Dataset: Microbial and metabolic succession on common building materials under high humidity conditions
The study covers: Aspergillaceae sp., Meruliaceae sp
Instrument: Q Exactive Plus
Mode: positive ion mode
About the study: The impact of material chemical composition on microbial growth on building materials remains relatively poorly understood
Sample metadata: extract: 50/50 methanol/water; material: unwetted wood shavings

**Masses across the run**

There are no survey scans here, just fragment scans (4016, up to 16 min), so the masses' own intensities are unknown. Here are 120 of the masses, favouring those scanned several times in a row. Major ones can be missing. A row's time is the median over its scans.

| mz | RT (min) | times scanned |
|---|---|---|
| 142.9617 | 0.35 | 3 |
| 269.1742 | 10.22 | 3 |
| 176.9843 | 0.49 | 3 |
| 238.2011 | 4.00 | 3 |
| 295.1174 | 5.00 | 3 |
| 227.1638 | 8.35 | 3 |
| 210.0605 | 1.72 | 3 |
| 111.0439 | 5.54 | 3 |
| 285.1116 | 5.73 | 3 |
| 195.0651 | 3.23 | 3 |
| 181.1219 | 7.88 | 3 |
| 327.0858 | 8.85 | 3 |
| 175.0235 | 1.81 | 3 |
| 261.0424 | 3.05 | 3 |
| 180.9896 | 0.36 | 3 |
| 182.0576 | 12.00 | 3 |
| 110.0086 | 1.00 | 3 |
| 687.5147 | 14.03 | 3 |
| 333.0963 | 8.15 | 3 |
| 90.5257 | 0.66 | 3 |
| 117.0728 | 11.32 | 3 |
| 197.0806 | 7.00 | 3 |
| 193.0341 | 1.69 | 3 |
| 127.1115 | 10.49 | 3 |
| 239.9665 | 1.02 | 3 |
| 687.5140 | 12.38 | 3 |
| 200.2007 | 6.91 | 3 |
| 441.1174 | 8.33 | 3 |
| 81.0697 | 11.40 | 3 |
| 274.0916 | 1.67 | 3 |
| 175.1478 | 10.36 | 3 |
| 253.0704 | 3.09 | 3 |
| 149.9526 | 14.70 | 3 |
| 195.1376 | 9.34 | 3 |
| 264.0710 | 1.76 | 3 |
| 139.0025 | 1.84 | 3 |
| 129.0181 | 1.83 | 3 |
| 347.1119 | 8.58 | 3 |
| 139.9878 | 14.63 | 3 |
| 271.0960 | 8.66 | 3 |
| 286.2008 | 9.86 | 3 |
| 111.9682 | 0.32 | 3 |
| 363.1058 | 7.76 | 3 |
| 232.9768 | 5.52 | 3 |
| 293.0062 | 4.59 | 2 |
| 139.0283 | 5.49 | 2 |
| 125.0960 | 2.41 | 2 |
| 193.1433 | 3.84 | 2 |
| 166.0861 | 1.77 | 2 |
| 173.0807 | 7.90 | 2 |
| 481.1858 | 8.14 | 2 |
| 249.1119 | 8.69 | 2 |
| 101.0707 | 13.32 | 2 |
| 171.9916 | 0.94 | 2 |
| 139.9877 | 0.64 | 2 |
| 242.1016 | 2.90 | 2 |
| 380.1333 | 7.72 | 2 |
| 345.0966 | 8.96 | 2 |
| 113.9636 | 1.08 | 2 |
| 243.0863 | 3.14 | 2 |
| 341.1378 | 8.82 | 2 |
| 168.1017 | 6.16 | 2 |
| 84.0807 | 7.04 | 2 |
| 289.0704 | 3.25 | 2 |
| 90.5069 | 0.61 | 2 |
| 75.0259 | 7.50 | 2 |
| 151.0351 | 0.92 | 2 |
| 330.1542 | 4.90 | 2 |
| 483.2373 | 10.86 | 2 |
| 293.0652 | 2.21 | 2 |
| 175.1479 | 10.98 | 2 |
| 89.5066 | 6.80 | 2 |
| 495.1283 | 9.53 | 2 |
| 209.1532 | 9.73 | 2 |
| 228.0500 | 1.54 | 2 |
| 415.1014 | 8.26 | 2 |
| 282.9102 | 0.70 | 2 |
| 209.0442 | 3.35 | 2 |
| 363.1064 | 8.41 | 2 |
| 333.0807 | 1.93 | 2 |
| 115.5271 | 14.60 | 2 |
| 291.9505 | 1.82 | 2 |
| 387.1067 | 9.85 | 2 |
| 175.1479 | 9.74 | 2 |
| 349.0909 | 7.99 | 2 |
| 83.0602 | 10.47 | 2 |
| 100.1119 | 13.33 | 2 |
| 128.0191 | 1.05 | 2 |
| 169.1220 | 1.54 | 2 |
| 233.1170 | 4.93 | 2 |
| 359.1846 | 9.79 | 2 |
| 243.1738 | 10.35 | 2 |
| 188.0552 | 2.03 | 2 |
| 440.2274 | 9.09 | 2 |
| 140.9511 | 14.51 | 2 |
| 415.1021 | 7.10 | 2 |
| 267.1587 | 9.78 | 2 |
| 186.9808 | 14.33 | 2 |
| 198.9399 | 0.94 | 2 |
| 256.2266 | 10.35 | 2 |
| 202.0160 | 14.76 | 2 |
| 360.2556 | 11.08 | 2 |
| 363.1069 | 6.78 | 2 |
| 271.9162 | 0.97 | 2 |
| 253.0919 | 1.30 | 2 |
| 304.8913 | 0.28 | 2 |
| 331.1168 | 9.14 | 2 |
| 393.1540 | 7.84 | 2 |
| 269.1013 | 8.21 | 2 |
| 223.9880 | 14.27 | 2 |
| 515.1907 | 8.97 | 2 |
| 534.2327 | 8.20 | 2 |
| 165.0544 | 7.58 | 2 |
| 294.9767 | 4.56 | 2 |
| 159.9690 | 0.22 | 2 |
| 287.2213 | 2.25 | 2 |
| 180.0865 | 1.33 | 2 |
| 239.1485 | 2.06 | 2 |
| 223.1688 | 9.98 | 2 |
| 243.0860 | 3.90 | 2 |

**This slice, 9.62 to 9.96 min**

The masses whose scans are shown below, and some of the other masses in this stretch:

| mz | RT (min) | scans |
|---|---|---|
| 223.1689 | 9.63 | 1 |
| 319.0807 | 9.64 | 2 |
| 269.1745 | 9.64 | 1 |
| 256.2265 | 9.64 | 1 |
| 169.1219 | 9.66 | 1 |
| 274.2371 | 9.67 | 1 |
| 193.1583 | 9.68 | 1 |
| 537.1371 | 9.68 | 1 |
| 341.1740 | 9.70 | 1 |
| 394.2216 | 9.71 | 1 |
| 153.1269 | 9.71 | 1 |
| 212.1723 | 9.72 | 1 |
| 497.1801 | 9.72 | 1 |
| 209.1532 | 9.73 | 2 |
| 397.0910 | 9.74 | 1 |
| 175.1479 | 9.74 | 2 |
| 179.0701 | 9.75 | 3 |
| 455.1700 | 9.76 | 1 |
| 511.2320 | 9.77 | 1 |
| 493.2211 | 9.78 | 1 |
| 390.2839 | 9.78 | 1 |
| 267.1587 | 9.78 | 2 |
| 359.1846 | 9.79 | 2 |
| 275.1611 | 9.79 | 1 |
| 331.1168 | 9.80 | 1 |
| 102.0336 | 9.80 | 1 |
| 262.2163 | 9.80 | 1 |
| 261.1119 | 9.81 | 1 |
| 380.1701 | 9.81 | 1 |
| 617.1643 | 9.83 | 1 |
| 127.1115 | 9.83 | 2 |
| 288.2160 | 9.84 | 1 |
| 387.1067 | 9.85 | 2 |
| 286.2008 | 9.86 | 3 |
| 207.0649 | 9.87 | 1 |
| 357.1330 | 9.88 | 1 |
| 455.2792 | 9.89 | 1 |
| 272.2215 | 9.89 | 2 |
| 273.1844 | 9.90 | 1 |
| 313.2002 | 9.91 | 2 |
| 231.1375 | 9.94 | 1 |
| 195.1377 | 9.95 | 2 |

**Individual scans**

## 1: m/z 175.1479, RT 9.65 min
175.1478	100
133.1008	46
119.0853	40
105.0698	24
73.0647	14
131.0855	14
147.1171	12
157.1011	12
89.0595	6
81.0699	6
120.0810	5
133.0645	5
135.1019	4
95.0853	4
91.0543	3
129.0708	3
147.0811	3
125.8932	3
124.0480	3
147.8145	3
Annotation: Mass differences fit C2H4 to 147.1171, C3H6 to 133.1008, C4H8 to 119.0853. Formula candidates: C13H19+ 0.82. Under C13H19+: fragment formulas: 147.1171 C11H15+, 133.1008 C10H13+, 131.0855 C10H11+, 119.0853 C9H11+, 105.0698 C8H9+, 95.0853 C7H11+, 91.0543 C7H7+, 81.0699 C6H9+.

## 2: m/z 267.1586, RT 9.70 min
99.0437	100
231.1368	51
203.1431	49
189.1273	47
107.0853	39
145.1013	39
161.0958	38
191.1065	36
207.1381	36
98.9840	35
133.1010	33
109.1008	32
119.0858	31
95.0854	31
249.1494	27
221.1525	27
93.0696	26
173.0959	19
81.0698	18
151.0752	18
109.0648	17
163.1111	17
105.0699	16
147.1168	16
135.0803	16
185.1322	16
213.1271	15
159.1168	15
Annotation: The ion is C15H23O4+. Confidence 1.00.
Fragment ions:
  81.0698 C6H9+
  93.0696 C7H9+
  95.0854 C7H11+
  99.0437 C5H7O2+
  105.0699 C8H9+
  107.0853 C8H11+
  109.0648 C7H9O+
  109.1008 C8H13+
  119.0858 C9H11+
  133.1010 C10H13+
  135.0803 C9H11O+
  145.1013 C11H13+
  147.1168 C11H15+
  151.0752 C9H11O2+
  159.1168 C12H15+
  161.0958 C11H13O+
  163.1111 C11H15O+
  173.0959 C12H13O+
  185.1322 C14H17+
  189.1273 C13H17O+ (loss of C2H6O3)
  191.1065 C12H15O2+ (loss of C3H8O2)
  203.1431 C14H19O+ (loss of CH2O2 + H2O)
  207.1381 C13H19O2+ (loss of C2H4O2)
  213.1271 C15H17O+ (loss of 3 H2O)
  221.1525 C14H21O2+ (loss of CH2O2)
  231.1368 C15H19O2+ (loss of 2 H2O)

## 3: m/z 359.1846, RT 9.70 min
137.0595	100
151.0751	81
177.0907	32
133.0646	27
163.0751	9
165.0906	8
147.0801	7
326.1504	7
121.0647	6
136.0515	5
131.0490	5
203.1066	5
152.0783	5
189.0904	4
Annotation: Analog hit: Secoisolariciresinol | COc1cc(CC(CO)C(CO)Cc2ccc(O)c(OC)c2)ccc1O | [M+H-H2O]+ | delta +14.0157 | +CH2. Ion formula C21H27O5+. Reads as one more CH2 (methylated form or homolog). Treat the relationship as a lead only.
Fragment ions:
  121.0647 C8H9O+
  131.0490 C9H7O+
  133.0646 C9H9O+
  137.0595 C8H9O2+
  147.0801 C10H11O+
  151.0751 C9H11O2+
  163.0751 C10H11O2+
  165.0906 C10H13O2+
  177.0907 C11H13O2+
  189.0904 C12H13O2+
  203.1066 C13H15O2+

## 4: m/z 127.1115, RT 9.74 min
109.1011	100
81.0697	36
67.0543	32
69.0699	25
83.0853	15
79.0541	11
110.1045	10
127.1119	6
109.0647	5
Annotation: Likely formula C8H14O ([M+H]+, ion C8H15O+). Confidence 0.94. Class: Organooxygen compounds.
Possible structures for C8H14O [M+H]+ (probability):
  sulcatone, CC(=O)CCC=C(C)C 0.25
  5-Octen-2-one, CCC=CCCC(C)=O 0.05
  3,5-dimethylcyclohexanone, CC1CC(=O)CC(C)C1 0.04
  5-Methyl-5-hepten-2-one, CC=C(C)CCC(C)=O 0.03
  something else 0.63
Fragment ions:
  67.0543 C5H7+ (loss of C3H8O)
  69.0699 C5H9+ (loss of C3H6O)
  79.0541 C6H7+
  81.0697 C6H9+ (loss of C2H6O)
  83.0853 C6H11+ (loss of C2H4O)
  109.1011 C8H13+ (loss of H2O)
  127.1119 C8H15O+ precursor

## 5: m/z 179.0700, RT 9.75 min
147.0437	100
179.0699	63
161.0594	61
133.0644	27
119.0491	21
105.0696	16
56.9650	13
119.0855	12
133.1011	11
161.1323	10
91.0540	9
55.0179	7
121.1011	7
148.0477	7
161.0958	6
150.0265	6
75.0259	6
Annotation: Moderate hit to Coniferyl aldehyde, COc1cc(C=CC=O)ccc1O; C10H10O3 as [M+H]+. The formula is firmer than the structure. Belongs to Benzenoids / Phenols.
Fragment ions:
  55.0179 C3H3O+
  91.0540 C7H7+ (loss of C3H4O3)
  105.0696 C8H9+ (loss of C2H2O3)
  119.0491 C8H7O+ (loss of C2H4O2)
  133.0644 C9H9O+ (loss of CH2O2)
  147.0437 C9H7O2+ (loss of CH4O)
  161.0594 C10H9O2+ (loss of H2O)
  179.0699 C10H11O3+ precursor

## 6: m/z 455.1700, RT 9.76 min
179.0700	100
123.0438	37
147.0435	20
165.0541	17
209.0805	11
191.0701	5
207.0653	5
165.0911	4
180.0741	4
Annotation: Formula candidates: C25H27O8+ 0.84. Under C25H27O8+: peaks explained: 209.0805 C11H13O4+, 207.0653 C11H11O4+, 191.0701 C11H11O3+, 179.0700 C10H11O3+, 165.0911 C10H13O2+, 165.0541 C9H9O3+, 147.0435 C9H7O2+, 123.0438 C7H7O2+.

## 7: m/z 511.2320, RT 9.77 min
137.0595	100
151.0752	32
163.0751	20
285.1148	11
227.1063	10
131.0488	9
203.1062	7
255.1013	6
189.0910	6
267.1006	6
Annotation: Tentative composition C29H35O8+. Confidence 0.69.
Fragment ions:
  131.0488 C9H7O+
  137.0595 C8H9O2+
  151.0752 C9H11O2+
  163.0751 C10H11O2+
  189.0910 C12H13O2+
  203.1062 C13H15O2+
  227.1063 C15H15O2+
  255.1013 C16H15O3+
  267.1006 C17H15O3+

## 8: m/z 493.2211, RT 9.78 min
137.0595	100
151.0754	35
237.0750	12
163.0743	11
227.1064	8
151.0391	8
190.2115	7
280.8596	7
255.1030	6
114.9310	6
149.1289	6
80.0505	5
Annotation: Tentative composition C29H33O7+. Another ion of the same compound would help confirm this. Confidence 0.68.
Fragment ions:
  137.0595 C8H9O2+
  151.0391 C8H7O3+
  151.0754 C9H11O2+
  163.0743 C10H11O2+
  227.1064 C15H15O2+
  237.0750 C12H13O5+

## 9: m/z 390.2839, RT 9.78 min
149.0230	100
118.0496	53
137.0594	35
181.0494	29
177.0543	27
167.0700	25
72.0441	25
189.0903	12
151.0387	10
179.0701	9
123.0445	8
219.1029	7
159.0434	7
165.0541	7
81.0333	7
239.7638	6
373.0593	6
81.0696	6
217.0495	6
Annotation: Tentative composition C20H40NO6+. The call may need more than this one scan. Confidence 0.53.
Fragment ions:
  81.0333 C5H5O+
  81.0696 C6H9+
  123.0445 C7H7O2+
  137.0594 C8H9O2+
  149.0230 C8H5O3+
  151.0387 C8H7O3+
  159.0434 C10H7O2+
  165.0541 C9H9O3+
  167.0700 C9H11O3+
  177.0543 C10H9O3+
  179.0701 C10H11O3+
  181.0494 C9H9O4+
  189.0903 C12H13O2+

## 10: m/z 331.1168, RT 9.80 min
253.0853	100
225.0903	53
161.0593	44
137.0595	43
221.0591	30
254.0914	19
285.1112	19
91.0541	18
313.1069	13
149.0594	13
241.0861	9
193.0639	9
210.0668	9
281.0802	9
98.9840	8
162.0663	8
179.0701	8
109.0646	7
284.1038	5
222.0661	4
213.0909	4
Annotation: Likely formula C18H18O6 ([M+H]+, ion C18H19O6+). Confidence 0.97.
Possible structures for C18H18O6 [M+H]+ (probability):
  Ficusal, COc1cc(C2Oc3c(OC)cc(C=O)cc3C2CO)ccc1O 0.34
  COc1cc(O)cc(C2Oc3c(OC)cc(C=O)cc3C2CO)c1 0.05
  3,4-bis(4-hydroxy-3-methoxyphenyl)oxolan-2-one, COc1cc(C2COC(=O)C2c2ccc(O)c(OC)c2)ccc1O 0.05
  something else 0.56
Fragment ions:
  91.0541 C7H7+
  109.0646 C7H9O+
  137.0595 C8H9O2+
  149.0594 C9H9O2+
  161.0593 C10H9O2+
  179.0701 C10H11O3+
  193.0639 C14H9O+
  213.0909 C14H13O2+
  221.0591 C15H9O2+
  225.0903 C15H13O2+
  241.0861 C15H13O3+ (loss of C3H6O3)
  253.0853 C16H13O3+ (loss of C2H6O3)
  281.0802 C17H13O4+
  285.1112 C17H17O4+ (loss of CH2O2)
  313.1069 C18H17O5+ (loss of H2O)

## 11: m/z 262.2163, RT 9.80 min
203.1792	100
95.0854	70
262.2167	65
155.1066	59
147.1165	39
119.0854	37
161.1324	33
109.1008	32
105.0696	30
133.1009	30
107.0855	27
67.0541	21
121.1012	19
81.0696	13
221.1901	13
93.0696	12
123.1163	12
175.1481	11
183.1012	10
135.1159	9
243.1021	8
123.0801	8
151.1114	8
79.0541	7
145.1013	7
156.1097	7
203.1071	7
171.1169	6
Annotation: The ion is C17H28NO+. Confidence 0.95.
Fragment ions:
  67.0541 C5H7+
  79.0541 C6H7+
  81.0696 C6H9+
  93.0696 C7H9+
  95.0854 C7H11+
  105.0696 C8H9+
  107.0855 C8H11+
  109.1008 C8H13+
  119.0854 C9H11+
  121.1012 C9H13+
  123.0801 C8H11O+
  123.1163 C9H15+
  133.1009 C10H13+
  135.1159 C10H15+
  145.1013 C11H13+
  147.1165 C11H15+
  151.1114 C10H15O+
  161.1324 C12H17+
  175.1481 C13H19+ (loss of C4H9NO)
  203.1792 C15H23+ (loss of C2H5NO)
  221.1901 C15H25O+ (loss of C2H3N)
  262.2167 C17H28NO+ precursor

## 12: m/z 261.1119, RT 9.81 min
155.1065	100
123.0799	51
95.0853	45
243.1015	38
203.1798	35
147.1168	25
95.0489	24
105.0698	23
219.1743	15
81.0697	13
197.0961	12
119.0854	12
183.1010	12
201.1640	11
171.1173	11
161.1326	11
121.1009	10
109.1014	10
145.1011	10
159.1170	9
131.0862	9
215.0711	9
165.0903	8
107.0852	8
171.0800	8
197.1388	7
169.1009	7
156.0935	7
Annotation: The ion is C15H17O4+. Confidence 0.99.
Fragment ions:
  81.0697 C6H9+
  95.0489 C6H7O+
  95.0853 C7H11+
  105.0698 C8H9+
  107.0852 C8H11+
  109.1014 C8H13+
  119.0854 C9H11+
  121.1009 C9H13+
  123.0799 C8H11O+
  131.0862 C10H11+
  145.1011 C11H13+
  147.1168 C11H15+
  159.1170 C12H15+
  161.1326 C12H17+ (loss of C3O4)
  165.0903 C10H13O2+ (loss of C5H4O2)
  169.1009 C13H13+ (loss of C2H4O4)
  171.0800 C12H11O+ (loss of C3H6O3)
  171.1173 C13H15+ (loss of C2H2O4)
  197.0961 C14H13O+ (loss of CH2O2 + H2O)
  243.1015 C15H15O3+ (loss of H2O)

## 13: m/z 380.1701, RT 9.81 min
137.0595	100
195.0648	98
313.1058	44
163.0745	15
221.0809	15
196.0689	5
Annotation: Likely formula C19H22O7 ([M+NH4]+, ion C19H26NO7+). Confidence 0.99.
Fragment ions:
  137.0595 C8H9O2+
  163.0745 C10H11O2+
  195.0648 C10H11O4+
  221.0809 C12H13O4+
  313.1058 C18H17O5+

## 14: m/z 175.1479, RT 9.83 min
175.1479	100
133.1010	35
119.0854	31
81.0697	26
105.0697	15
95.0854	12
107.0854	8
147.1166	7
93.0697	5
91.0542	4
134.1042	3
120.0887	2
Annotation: The ion is C13H19+. Confidence 1.00.
Fragment ions:
  81.0697 C6H9+ (loss of C7H10)
  91.0542 C7H7+ (loss of C6H12)
  93.0697 C7H9+ (loss of C6H10)
  95.0854 C7H11+ (loss of C6H8)
  105.0697 C8H9+ (loss of C5H10)
  107.0854 C8H11+ (loss of C5H8)
  119.0854 C9H11+ (loss of C4H8)
  133.1010 C10H13+ (loss of C3H6)
  147.1166 C11H15+ (loss of C2H4)
  175.1479 C13H19+ precursor

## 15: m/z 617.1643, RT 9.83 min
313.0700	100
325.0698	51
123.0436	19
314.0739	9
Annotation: The ion is C33H29O12+. Confidence 0.95.
Fragment ions:
  123.0436 C7H7O2+
  313.0700 C17H13O6+
  325.0698 C18H13O6+

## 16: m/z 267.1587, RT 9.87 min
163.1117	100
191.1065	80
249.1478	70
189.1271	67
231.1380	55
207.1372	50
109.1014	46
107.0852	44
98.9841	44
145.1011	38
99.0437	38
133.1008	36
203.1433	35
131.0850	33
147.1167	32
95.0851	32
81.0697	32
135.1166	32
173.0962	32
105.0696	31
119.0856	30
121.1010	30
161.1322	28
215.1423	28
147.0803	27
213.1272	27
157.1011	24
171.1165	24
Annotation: The ion is C15H23O4+. Confidence 1.00.
Fragment ions:
  81.0697 C6H9+
  95.0851 C7H11+
  99.0437 C5H7O2+
  105.0696 C8H9+
  107.0852 C8H11+
  109.1014 C8H13+
  119.0856 C9H11+
  121.1010 C9H13+
  131.0850 C10H11+
  133.1008 C10H13+
  135.1166 C10H15+
  145.1011 C11H13+
  147.0803 C10H11O+
  147.1167 C11H15+
  157.1011 C12H13+
  161.1322 C12H17+
  163.1117 C11H15O+
  171.1165 C13H15+
  173.0962 C12H13O+
  189.1271 C13H17O+ (loss of C2H6O3)
  191.1065 C12H15O2+ (loss of C3H8O2)
  203.1433 C14H19O+ (loss of CH2O2 + H2O)
  207.1372 C13H19O2+ (loss of C2H4O2)
  213.1272 C15H17O+ (loss of 3 H2O)
  231.1380 C15H19O2+ (loss of 2 H2O)
  249.1478 C15H21O3+ (loss of H2O)

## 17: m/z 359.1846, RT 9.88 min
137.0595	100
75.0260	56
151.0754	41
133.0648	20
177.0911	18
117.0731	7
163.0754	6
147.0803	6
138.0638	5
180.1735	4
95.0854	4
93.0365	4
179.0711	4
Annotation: The ion is C21H27O5+. Confidence 1.00.
Fragment ions:
  95.0854 C7H11+
  133.0648 C9H9O+
  137.0595 C8H9O2+
  147.0803 C10H11O+
  151.0754 C9H11O2+
  163.0754 C10H11O2+
  177.0911 C11H13O2+

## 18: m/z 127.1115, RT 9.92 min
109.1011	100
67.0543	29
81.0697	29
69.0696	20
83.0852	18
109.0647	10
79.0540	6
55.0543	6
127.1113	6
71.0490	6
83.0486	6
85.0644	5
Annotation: The ion is C8H15O+. Confidence 1.00.
Fragment ions:
  55.0543 C4H7+ (loss of C4H8O)
  67.0543 C5H7+ (loss of C3H8O)
  69.0696 C5H9+ (loss of C3H6O)
  71.0490 C4H7O+ (loss of C4H8)
  79.0540 C6H7+
  81.0697 C6H9+ (loss of C2H6O)
  83.0486 C5H7O+ (loss of C3H8)
  83.0852 C6H11+ (loss of C2H4O)
  85.0644 C5H9O+ (loss of C3H6)
  109.1011 C8H13+ (loss of H2O)
  127.1113 C8H15O+ precursor

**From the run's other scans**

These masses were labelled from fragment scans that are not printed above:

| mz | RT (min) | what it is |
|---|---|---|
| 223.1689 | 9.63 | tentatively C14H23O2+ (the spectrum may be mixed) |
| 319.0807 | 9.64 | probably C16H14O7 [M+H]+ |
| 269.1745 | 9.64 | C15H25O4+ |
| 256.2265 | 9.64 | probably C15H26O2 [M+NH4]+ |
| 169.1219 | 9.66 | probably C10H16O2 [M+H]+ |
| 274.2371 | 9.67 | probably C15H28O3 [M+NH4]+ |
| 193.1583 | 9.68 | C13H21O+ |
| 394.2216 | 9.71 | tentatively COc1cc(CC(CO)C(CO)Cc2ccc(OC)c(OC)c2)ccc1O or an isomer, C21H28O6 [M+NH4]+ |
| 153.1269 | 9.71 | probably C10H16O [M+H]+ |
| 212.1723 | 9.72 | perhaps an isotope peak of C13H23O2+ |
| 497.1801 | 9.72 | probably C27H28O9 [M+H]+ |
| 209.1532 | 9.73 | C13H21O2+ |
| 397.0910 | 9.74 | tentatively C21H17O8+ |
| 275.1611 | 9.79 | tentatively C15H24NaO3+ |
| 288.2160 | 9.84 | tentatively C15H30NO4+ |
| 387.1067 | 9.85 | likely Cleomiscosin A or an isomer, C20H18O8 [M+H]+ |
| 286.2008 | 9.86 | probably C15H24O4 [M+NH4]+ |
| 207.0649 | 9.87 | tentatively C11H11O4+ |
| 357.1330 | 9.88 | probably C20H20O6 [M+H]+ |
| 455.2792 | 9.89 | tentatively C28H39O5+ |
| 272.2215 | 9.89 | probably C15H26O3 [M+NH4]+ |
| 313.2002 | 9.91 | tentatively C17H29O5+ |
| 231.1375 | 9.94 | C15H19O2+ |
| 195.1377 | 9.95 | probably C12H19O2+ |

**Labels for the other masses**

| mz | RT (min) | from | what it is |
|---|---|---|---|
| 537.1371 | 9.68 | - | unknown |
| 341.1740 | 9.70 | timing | probably [M+H-2H2O]+ of the molecule that gives 394.2216 (tentatively COc1cc(CC(CO)C(CO)Cc2ccc(OC)c(OC)c2)ccc1O or an isomer) |
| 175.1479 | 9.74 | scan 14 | C13H19+ |
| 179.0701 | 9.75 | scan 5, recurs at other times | tentatively Coniferyl aldehyde or an isomer, C10H10O3 [M+H]+ (perhaps background, or a peak's tail) |
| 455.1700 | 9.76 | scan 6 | unknown |
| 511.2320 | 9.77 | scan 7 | tentatively C29H35O8+ |
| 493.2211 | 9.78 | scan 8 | tentatively C29H33O7+ |
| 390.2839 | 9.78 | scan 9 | tentatively C20H40NO6+ |
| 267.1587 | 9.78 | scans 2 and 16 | C15H23O4+ |
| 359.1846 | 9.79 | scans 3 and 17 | C21H27O5+ |
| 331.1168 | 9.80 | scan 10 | probably C18H18O6 [M+H]+ |
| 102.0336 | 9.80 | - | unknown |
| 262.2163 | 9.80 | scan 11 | C17H28NO+ |
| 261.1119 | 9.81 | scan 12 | C15H17O4+ |
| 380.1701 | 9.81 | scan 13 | probably C19H22O7 [M+NH4]+ |
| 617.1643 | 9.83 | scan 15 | C33H29O12+ |
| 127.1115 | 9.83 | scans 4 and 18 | probably C8H14O [M+H]+ |
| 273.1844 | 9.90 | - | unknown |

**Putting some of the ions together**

- At 9.71 min, 2 masses probably come from one molecule, tentatively COc1cc(CC(CO)C(CO)Cc2ccc(OC)c(OC)c2)ccc1O or an isomer (C21H28O6): 394.2216 [M+NH4]+ and 341.1740 [M+H-2H2O]+.